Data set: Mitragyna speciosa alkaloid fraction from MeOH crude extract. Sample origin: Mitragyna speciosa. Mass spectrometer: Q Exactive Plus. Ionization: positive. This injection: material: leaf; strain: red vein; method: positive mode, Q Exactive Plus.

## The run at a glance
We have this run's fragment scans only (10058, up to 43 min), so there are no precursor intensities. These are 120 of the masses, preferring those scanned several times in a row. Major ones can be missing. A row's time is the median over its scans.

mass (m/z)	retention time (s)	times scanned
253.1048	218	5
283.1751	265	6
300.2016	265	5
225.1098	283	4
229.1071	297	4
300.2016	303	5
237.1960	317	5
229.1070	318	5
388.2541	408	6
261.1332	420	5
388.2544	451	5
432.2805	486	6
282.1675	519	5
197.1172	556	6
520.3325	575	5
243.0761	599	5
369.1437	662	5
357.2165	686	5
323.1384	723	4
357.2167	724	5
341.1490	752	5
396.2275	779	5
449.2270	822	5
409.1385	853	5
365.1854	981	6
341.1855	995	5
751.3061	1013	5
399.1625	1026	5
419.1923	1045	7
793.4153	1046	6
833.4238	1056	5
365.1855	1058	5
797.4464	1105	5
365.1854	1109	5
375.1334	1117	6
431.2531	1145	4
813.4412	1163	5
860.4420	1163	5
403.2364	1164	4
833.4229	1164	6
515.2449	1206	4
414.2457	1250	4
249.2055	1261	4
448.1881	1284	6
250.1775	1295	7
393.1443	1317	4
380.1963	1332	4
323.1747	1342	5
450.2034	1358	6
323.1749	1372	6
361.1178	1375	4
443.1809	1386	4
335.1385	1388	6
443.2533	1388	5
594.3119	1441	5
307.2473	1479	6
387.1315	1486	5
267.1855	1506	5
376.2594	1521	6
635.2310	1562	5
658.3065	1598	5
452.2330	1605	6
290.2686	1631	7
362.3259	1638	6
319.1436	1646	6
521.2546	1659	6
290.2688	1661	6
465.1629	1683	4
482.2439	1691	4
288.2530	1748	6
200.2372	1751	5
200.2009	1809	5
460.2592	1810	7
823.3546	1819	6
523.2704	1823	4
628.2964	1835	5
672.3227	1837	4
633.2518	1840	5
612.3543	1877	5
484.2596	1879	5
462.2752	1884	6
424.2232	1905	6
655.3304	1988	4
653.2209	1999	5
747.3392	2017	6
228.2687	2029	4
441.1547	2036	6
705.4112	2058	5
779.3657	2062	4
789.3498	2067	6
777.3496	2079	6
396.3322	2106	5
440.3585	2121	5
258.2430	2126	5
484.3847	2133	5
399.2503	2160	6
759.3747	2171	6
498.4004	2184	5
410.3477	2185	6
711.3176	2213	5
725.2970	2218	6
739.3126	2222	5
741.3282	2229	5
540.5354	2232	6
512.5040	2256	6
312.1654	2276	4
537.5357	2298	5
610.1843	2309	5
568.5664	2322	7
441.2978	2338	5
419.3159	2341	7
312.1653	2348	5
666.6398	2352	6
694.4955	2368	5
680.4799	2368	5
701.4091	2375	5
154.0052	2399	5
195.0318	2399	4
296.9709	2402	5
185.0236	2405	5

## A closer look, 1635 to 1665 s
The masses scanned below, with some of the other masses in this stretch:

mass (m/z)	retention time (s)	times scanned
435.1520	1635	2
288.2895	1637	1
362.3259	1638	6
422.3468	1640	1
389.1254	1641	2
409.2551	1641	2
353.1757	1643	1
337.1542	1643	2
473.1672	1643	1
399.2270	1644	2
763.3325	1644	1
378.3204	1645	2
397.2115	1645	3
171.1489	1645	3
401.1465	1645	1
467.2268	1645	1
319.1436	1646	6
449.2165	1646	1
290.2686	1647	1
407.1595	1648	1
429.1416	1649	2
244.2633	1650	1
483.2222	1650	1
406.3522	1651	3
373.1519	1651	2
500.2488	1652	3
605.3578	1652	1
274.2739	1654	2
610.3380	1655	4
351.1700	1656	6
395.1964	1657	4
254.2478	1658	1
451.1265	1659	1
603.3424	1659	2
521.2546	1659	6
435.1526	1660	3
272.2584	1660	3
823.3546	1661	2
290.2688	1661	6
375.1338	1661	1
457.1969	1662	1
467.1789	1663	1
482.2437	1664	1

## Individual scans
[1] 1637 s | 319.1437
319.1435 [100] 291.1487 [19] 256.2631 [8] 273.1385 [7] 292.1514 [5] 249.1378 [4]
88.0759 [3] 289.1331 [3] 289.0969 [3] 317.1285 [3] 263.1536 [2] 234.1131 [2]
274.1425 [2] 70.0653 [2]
Likely formula C20H18N2O2 ([M+H]+, ion C20H19N2O2+). Confidence 0.94.
Peak formulas, by exact mass:
319.1435 = precursor
291.1487 = C19H19N2O+ (CO lost)
289.1331 = C19H17N2O+ (CH2O lost)
289.0969 = C18H13N2O2+ (C2H6 lost)
273.1385 = C19H17N2+ (CH2O2 lost)
263.1536 = C18H19N2+ (C2O2 lost)
249.1378 = C17H17N2+ (C3H2O2 lost)
88.0759 = C4H10NO+
70.0653 = C4H8N+

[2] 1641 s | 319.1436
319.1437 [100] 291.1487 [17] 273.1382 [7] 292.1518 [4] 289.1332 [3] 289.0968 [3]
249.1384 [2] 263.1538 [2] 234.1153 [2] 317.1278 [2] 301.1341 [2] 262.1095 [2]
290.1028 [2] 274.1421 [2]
Likely formula C20H18N2O2 ([M+H]+, ion C20H19N2O2+). Confidence 0.96.
Peak formulas, by exact mass:
319.1437 = precursor
301.1341 = C20H17N2O+ (H2O lost)
291.1487 = C19H19N2O+ (CO lost)
289.1332 = C19H17N2O+ (CH2O lost)
289.0968 = C18H13N2O2+ (C2H6 lost)
273.1382 = C19H17N2+ (CH2O2 lost)
263.1538 = C18H19N2+ (C2O2 lost)
249.1384 = C17H17N2+ (C3H2O2 lost)
234.1153 = C16H14N2+•

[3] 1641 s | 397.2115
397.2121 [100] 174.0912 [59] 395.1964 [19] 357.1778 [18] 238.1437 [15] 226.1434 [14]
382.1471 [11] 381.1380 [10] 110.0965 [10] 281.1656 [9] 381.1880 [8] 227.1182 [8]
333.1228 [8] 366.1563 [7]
Likely formula C23H28N2O4 ([M+H]+, ion C23H29N2O4+). Confidence 0.89.
Candidates for C23H28N2O4 [M+H]+, with the chance of each:
Paynantheine, C=CC1CN2CCc3c([nH]c4cccc(OC)c34)C2CC1C(=COC)C(=O)OC 0.43
none of these 0.57
Peak formulas, by exact mass:
397.2121 = precursor
281.1656 = C18H21N2O+ (C5H8O3 lost)
238.1437 = C13H20NO3+ (C10H9NO lost)
227.1182 = C14H15N2O+ (C9H14O3 lost)
226.1434 = C12H20NO3+ (C11H9NO lost)
174.0912 = C11H12NO+
110.0965 = C7H12N+

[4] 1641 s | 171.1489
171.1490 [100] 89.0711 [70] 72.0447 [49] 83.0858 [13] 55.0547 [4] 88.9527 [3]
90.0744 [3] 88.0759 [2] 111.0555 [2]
Likely formula C9H18N2O ([M+H]+, ion C9H19N2O+). Confidence 0.90.
Candidates for C9H18N2O [M+H]+, with the chance of each:
3-Cyclohexyl-1,1-dimethylurea, CN(C)C(=O)NC1CCCCC1 0.14
none of these 0.86
Peak formulas, by exact mass:
171.1490 = precursor
89.0711 = C3H9N2O+ (C6H10 lost)
83.0858 = C6H11+ (C3H8N2O lost)
72.0447 = C3H6NO+ (C6H13N lost)
55.0547 = C4H7+ (C5H12N2O lost)

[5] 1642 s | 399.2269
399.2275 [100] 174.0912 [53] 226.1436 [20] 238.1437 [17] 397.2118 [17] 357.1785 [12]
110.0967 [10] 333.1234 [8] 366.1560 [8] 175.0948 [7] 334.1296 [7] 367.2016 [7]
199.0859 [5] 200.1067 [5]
Level 3: C23H30N2O4 | [M+H]+ | Mitragynine or isomer | CCC1CN2CCc3c([nH]c4cccc(OC)c34)C2CC1C(=COC)C(=O)OC. Belongs to Corynanthean-type alkaloids.
Peak formulas, by exact mass:
399.2275 = precursor
367.2016 = C22H27N2O3+ (CH4O lost)
238.1437 = C13H20NO3+ (C10H11NO lost)
226.1436 = C12H20NO3+ (C11H11NO lost)
200.1067 = C13H14NO+ (C10H17NO3 lost)
174.0912 = C11H12NO+
110.0967 = C7H12N+

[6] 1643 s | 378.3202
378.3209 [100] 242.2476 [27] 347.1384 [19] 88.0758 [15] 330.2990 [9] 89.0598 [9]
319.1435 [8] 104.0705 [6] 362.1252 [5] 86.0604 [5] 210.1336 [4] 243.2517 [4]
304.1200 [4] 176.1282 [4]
Low-mass fragments fit 104.0705 C4H10NO2+, 89.0598 C4H9O2+, 88.0758 C4H10NO+, 86.0604 C4H8NO+.

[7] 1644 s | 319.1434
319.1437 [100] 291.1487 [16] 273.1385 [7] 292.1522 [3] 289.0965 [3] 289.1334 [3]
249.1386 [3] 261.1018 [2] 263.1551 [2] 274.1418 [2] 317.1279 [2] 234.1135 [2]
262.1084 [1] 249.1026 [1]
Likely formula C20H18N2O2 ([M+H]+, ion C20H19N2O2+). Confidence 0.96.
Peak formulas, by exact mass:
319.1437 = precursor
291.1487 = C19H19N2O+ (CO lost)
289.1334 = C19H17N2O+ (CH2O lost)
289.0965 = C18H13N2O2+ (C2H6 lost)
273.1385 = C19H17N2+ (CH2O2 lost)
263.1551 = C18H19N2+ (C2O2 lost)
261.1018 = C17H13N2O+ (C3H6O lost)
249.1386 = C17H17N2+ (C3H2O2 lost)
249.1026 = C16H13N2O+ (C4H6O lost)

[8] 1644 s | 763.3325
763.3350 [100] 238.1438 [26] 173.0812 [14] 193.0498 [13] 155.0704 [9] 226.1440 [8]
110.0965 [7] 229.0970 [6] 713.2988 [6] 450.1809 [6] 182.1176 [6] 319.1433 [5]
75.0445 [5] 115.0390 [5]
Low-mass fragments fit 115.0390 C5H7O3+, 110.0965 C7H12N+, 75.0445 C3H7O2+.

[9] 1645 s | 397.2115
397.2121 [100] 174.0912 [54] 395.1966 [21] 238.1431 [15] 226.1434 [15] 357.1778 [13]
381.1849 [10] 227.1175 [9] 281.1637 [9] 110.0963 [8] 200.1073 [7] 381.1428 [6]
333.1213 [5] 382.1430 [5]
Likely formula C23H28N2O4 ([M+H]+, ion C23H29N2O4+). Confidence 0.93.
Candidates for C23H28N2O4 [M+H]+, with the chance of each:
Paynantheine, C=CC1CN2CCc3c([nH]c4cccc(OC)c34)C2CC1C(=COC)C(=O)OC 0.45
none of these 0.55
Peak formulas, by exact mass:
397.2121 = precursor
281.1637 = C18H21N2O+ (C5H8O3 lost)
238.1431 = C13H20NO3+ (C10H9NO lost)
227.1175 = C14H15N2O+ (C9H14O3 lost)
226.1434 = C12H20NO3+ (C11H9NO lost)
200.1073 = C13H14NO+ (C10H15NO3 lost)
174.0912 = C11H12NO+
110.0963 = C7H12N+

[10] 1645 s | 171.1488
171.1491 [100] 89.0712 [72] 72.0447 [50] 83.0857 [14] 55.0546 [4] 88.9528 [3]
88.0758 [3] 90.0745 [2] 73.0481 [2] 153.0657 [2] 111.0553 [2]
Likely formula C9H18N2O ([M+H]+, ion C9H19N2O+). Confidence 0.90.
Candidates for C9H18N2O [M+H]+, with the chance of each:
3-Cyclohexyl-1,1-dimethylurea, CN(C)C(=O)NC1CCCCC1 0.14
none of these 0.86
Peak formulas, by exact mass:
171.1491 = precursor
89.0712 = C3H9N2O+ (C6H10 lost)
83.0857 = C6H11+ (C3H8N2O lost)
72.0447 = C3H6NO+ (C6H13N lost)
55.0546 = C4H7+ (C5H12N2O lost)

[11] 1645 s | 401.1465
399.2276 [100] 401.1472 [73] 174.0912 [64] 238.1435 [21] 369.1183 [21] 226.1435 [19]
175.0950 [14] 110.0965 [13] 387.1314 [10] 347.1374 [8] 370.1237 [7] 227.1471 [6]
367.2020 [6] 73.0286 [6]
Low-mass fragments fit 110.0965 C7H12N+, 73.0286 C3H5O2+.

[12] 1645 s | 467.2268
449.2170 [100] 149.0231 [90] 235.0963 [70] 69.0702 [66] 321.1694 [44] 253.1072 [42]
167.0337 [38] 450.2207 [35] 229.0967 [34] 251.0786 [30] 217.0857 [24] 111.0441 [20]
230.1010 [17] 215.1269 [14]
Mass differences fit H2O to 449.2170, C6H10O4 to 321.1694. Low-mass fragments fit 69.0702 C5H9+.

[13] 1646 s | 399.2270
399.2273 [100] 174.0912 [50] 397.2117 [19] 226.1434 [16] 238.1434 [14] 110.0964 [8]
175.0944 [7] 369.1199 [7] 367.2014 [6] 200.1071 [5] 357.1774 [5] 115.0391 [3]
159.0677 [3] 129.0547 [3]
C23H30N2O4, [M+H]+: Mitragynine or an isomer (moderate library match). CCC1CN2CCc3c([nH]c4cccc(OC)c34)C2CC1C(=COC)C(=O)OC. Class: Alkaloids and derivatives > Corynanthean-type alkaloids.
Peak formulas, by exact mass:
399.2273 = precursor
367.2014 = C22H27N2O3+ (CH4O lost)
238.1434 = C13H20NO3+ (C10H11NO lost)
226.1434 = C12H20NO3+ (C11H11NO lost)
200.1071 = C13H14NO+ (C10H17NO3 lost)
174.0912 = C11H12NO+
129.0547 = C6H9O3+
110.0964 = C7H12N+

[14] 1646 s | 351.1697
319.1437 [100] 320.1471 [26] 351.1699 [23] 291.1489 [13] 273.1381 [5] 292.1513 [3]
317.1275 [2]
Likely formula C21H22N2O3 ([M+H]+, ion C21H23N2O3+). Confidence 0.96.
Peak formulas, by exact mass:
351.1699 = precursor
319.1437 = C20H19N2O2+ (CH4O lost)
291.1489 = C19H19N2O+ (C2H4O2 lost)
273.1381 = C19H17N2+ (C2H6O3 lost)

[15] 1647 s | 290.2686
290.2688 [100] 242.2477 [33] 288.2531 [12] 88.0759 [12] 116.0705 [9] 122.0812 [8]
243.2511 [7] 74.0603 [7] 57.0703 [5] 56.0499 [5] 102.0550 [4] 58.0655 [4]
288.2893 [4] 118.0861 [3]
The ion is C16H36NO3+. Confidence 0.93.
Peak formulas, by exact mass:
290.2688 = precursor
242.2477 = C15H32NO+ (CH4O2 lost)
122.0812 = C4H12NO3+ (C12H24 lost)
118.0861 = C5H12NO2+ (C11H24O lost)
116.0705 = C5H10NO2+
102.0550 = C4H8NO2+
88.0759 = C4H10NO+
74.0603 = C3H8NO+
58.0655 = C3H8N+
57.0703 = C4H9+
56.0499 = C3H6N+

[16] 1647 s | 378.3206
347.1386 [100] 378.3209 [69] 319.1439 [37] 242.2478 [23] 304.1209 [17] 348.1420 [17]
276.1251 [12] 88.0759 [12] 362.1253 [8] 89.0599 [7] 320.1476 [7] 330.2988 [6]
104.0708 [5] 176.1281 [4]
Low-mass fragments fit 89.0599 C4H9O2+, 88.0759 C4H10NO+.

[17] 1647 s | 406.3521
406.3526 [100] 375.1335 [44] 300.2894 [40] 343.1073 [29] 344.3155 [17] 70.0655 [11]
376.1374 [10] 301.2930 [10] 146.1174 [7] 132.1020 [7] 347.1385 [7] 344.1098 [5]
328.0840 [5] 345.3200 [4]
Best ion formula, uncertain: C22H48NO5+.

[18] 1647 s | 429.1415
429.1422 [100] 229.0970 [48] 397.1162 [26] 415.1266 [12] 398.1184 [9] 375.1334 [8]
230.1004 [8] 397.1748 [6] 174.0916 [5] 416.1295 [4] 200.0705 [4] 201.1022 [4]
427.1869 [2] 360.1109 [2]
Mass differences fit CH4O to 397.1162. Ranked ion formulas (unconfirmed): C23H22N2NaO5+, score 0.11.

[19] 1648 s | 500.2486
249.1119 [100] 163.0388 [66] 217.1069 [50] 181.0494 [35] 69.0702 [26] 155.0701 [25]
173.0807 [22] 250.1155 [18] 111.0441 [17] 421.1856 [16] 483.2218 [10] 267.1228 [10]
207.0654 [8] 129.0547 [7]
Likely formula C24H34O10 ([M+NH4]+, ion C24H38NO10+). Confidence 0.99. Class: Benzene and substituted derivatives.
Peak formulas, by exact mass:
483.2218 = C24H35O10+ (NH3 lost)
421.1856 = C22H29O8+
267.1228 = C14H19O5+
249.1119 = C14H17O4+
217.1069 = C10H17O5+
207.0654 = C11H11O4+
181.0494 = C9H9O4+
173.0807 = C8H13O4+
163.0388 = C9H7O3+
155.0701 = C8H11O3+
129.0547 = C6H9O3+
111.0441 = C6H7O2+
69.0702 = C5H9+

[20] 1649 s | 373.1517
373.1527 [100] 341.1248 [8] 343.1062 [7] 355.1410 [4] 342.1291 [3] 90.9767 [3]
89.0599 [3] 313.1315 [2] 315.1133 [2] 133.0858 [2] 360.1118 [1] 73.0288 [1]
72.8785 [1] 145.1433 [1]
Likely formula C21H22N2O3 ([M+Na]+, ion C21H22N2NaO3+). This ion alone may not settle the call. Confidence 0.89.
Peak formulas, by exact mass:
373.1527 = precursor
355.1410 = C21H20N2NaO2+ (H2O lost)
343.1062 = C19H16N2NaO3+ (C2H6 lost)
341.1248 = C20H18N2NaO2+ (CH4O lost)
313.1315 = C19H18N2NaO+ (C2H4O2 lost)
73.0288 = C3H5O2+

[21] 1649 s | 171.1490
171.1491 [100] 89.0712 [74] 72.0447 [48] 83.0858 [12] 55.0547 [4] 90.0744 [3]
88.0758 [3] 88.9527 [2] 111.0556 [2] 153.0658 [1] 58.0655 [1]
Likely formula C9H18N2O ([M+H]+, ion C9H19N2O+). Confidence 0.90.
Candidates for C9H18N2O [M+H]+, with the chance of each:
3-Cyclohexyl-1,1-dimethylurea, CN(C)C(=O)NC1CCCCC1 0.14
none of these 0.86
Peak formulas, by exact mass:
171.1491 = precursor
89.0712 = C3H9N2O+ (C6H10 lost)
83.0858 = C6H11+ (C3H8N2O lost)
72.0447 = C3H6NO+ (C6H13N lost)
55.0547 = C4H7+ (C5H12N2O lost)

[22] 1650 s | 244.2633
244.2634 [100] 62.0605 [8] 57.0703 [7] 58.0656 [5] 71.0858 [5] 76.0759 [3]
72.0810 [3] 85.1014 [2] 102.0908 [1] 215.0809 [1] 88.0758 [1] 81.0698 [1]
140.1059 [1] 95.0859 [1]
The ion is C15H34NO+. Confidence 1.00.
Peak formulas, by exact mass:
244.2634 = precursor
102.0908 = C5H12NO+ (C10H22 lost)
95.0859 = C7H11+
88.0758 = C4H10NO+ (C11H24 lost)
85.1014 = C6H13+ (C9H21NO lost)
81.0698 = C6H9+
76.0759 = C3H10NO+ (C12H24 lost)
72.0810 = C4H10N+ (C11H24O lost)
71.0858 = C5H11+ (C10H23NO lost)
62.0605 = C2H8NO+ (C13H26 lost)
58.0656 = C3H8N+ (C12H26O lost)
57.0703 = C4H9+ (C11H25NO lost)

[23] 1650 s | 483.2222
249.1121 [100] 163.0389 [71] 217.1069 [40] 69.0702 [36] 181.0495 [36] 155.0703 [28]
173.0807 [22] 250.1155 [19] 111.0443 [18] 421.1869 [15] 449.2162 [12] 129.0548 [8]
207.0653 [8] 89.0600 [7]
Comes out with scan 19, and the two masses fit one molecule, C24H34O10, as [M+NH4]+ there and [M+H]+ here. The ion is then C24H35O10+.
Peak formulas, by exact mass:
421.1869 = C22H29O8+ (C2H6O2 lost)
249.1121 = C14H17O4+
217.1069 = C10H17O5+
207.0653 = C11H11O4+
181.0495 = C9H9O4+
173.0807 = C8H13O4+
163.0389 = C9H7O3+
155.0703 = C8H11O3+
129.0548 = C6H9O3+
111.0443 = C6H7O2+
89.0600 = C4H9O2+
69.0702 = C5H9+

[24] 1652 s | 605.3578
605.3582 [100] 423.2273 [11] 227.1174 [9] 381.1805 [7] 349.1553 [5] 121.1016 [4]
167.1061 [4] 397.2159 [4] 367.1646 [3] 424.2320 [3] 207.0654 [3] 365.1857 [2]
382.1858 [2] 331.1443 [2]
Low-mass fragments fit 121.1016 C9H13+.

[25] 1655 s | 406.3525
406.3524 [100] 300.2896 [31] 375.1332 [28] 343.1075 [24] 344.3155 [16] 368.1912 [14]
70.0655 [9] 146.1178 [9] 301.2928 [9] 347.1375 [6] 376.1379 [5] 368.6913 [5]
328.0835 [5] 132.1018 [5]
Tentatively CCCCCCCCCCCCN(CCOCCO)CCOCCOCCO or a related isomer (C22H47NO5, [M+H]+).

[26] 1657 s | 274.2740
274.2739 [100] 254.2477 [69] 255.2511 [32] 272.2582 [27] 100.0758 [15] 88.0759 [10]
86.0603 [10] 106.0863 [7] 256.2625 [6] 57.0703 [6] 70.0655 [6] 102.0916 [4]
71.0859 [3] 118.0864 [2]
The ion is C16H36NO2+.

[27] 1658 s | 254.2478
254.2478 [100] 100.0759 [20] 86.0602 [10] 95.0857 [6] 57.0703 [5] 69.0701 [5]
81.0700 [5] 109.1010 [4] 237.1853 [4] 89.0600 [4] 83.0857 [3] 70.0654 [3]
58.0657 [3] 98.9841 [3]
The ion is C16H32NO+. Confidence 0.99.
Peak formulas, by exact mass:
254.2478 = precursor
109.1010 = C8H13+ (C8H19NO lost)
95.0857 = C7H11+ (C9H21NO lost)
83.0857 = C6H11+ (C10H21NO lost)
81.0700 = C6H9+ (C10H23NO lost)
69.0701 = C5H9+ (C11H23NO lost)
57.0703 = C4H9+ (C12H23NO lost)

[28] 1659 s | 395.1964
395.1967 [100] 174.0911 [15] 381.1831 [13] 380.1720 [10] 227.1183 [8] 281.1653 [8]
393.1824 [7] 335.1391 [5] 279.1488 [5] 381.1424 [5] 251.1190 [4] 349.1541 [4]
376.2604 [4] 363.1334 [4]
Likely formula C23H26N2O4 ([M+H]+, ion C23H27N2O4+). Confidence 0.84.
Peak formulas, by exact mass:
395.1967 = precursor
381.1831 = C22H25N2O4+ (CH2 lost)
380.1720 = C22H24N2O4+•
349.1541 = C21H21N2O3+ (C2H6O lost)
335.1391 = C20H19N2O3+ (C3H8O lost)
281.1653 = C18H21N2O+ (C5H6O3 lost)
279.1488 = C18H19N2O+ (C5H8O3 lost)
251.1190 = C16H15N2O+ (C7H12O3 lost)
227.1183 = C14H15N2O+ (C9H12O3 lost)
174.0911 = C11H12NO+

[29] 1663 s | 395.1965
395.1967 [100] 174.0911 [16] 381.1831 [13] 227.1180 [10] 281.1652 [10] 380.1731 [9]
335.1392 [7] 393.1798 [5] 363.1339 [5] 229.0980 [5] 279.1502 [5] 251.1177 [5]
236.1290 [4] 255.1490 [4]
Likely formula C23H26N2O4 ([M+H]+, ion C23H27N2O4+). Confidence 0.85.
Peak formulas, by exact mass:
395.1967 = precursor
381.1831 = C22H25N2O4+ (CH2 lost)
380.1731 = C22H24N2O4+•
335.1392 = C20H19N2O3+ (C3H8O lost)
281.1652 = C18H21N2O+ (C5H6O3 lost)
279.1502 = C18H19N2O+ (C5H8O3 lost)
255.1490 = C16H19N2O+ (C7H8O3 lost)
251.1177 = C16H15N2O+ (C7H12O3 lost)
236.1290 = C13H18NO3+ (C10H9NO lost)
229.0980 = C13H13N2O2+ (C10H14O2 lost)
227.1180 = C14H15N2O+ (C9H12O3 lost)
174.0911 = C11H12NO+

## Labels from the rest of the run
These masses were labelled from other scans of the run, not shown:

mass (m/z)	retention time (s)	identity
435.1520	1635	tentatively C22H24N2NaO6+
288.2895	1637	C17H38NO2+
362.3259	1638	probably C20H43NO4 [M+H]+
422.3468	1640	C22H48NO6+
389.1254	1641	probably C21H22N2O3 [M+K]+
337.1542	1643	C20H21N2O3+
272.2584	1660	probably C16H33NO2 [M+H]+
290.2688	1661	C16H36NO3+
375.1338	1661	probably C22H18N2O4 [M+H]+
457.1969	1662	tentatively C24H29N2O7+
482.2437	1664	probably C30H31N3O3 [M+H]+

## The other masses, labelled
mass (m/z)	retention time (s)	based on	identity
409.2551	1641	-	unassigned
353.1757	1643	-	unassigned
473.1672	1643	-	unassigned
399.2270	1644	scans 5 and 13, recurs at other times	tentatively Mitragynine or an isomer, C23H30N2O4 [M+H]+ (perhaps background, or a peak's tail)
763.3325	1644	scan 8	unassigned
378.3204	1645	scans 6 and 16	unassigned
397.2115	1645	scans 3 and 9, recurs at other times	probably C23H28N2O4 [M+H]+ (perhaps background, or a peak's tail)
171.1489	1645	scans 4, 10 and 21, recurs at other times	probably C9H18N2O [M+H]+ (perhaps background, or a peak's tail)
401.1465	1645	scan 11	unassigned
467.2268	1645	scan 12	unassigned
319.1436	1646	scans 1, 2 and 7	probably C20H18N2O2 [M+H]+
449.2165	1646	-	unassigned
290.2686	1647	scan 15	C16H36NO3+
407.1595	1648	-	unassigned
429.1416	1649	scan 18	unassigned
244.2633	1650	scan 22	C15H34NO+
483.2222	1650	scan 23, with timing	probably [M+H]+ of the molecule that gives 500.2488 (C24H34O10)
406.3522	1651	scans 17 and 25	tentatively CCCCCCCCCCCCN(CCOCCO)CCOCCOCCO or an isomer, C22H47NO5 [M+H]+, usually a lab contaminant
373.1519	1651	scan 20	probably C21H22N2O3 [M+Na]+
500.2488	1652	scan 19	probably C24H34O10 [M+NH4]+
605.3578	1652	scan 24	unassigned
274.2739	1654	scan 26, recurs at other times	probably C16H36NO2+ (perhaps background, or a peak's tail)
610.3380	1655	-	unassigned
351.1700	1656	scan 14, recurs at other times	probably C21H22N2O3 [M+H]+ (perhaps background, or a peak's tail)
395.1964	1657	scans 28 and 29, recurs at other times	probably C23H26N2O4 [M+H]+ (perhaps background, or a peak's tail)
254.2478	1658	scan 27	C16H32NO+
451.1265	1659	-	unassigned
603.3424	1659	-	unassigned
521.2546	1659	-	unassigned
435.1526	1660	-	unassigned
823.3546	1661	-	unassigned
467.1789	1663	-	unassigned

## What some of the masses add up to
- At 1652 s, 2 masses probably come from one molecule, C24H34O10: 500.2488 [M+NH4]+ and 483.2222 [M+H]+.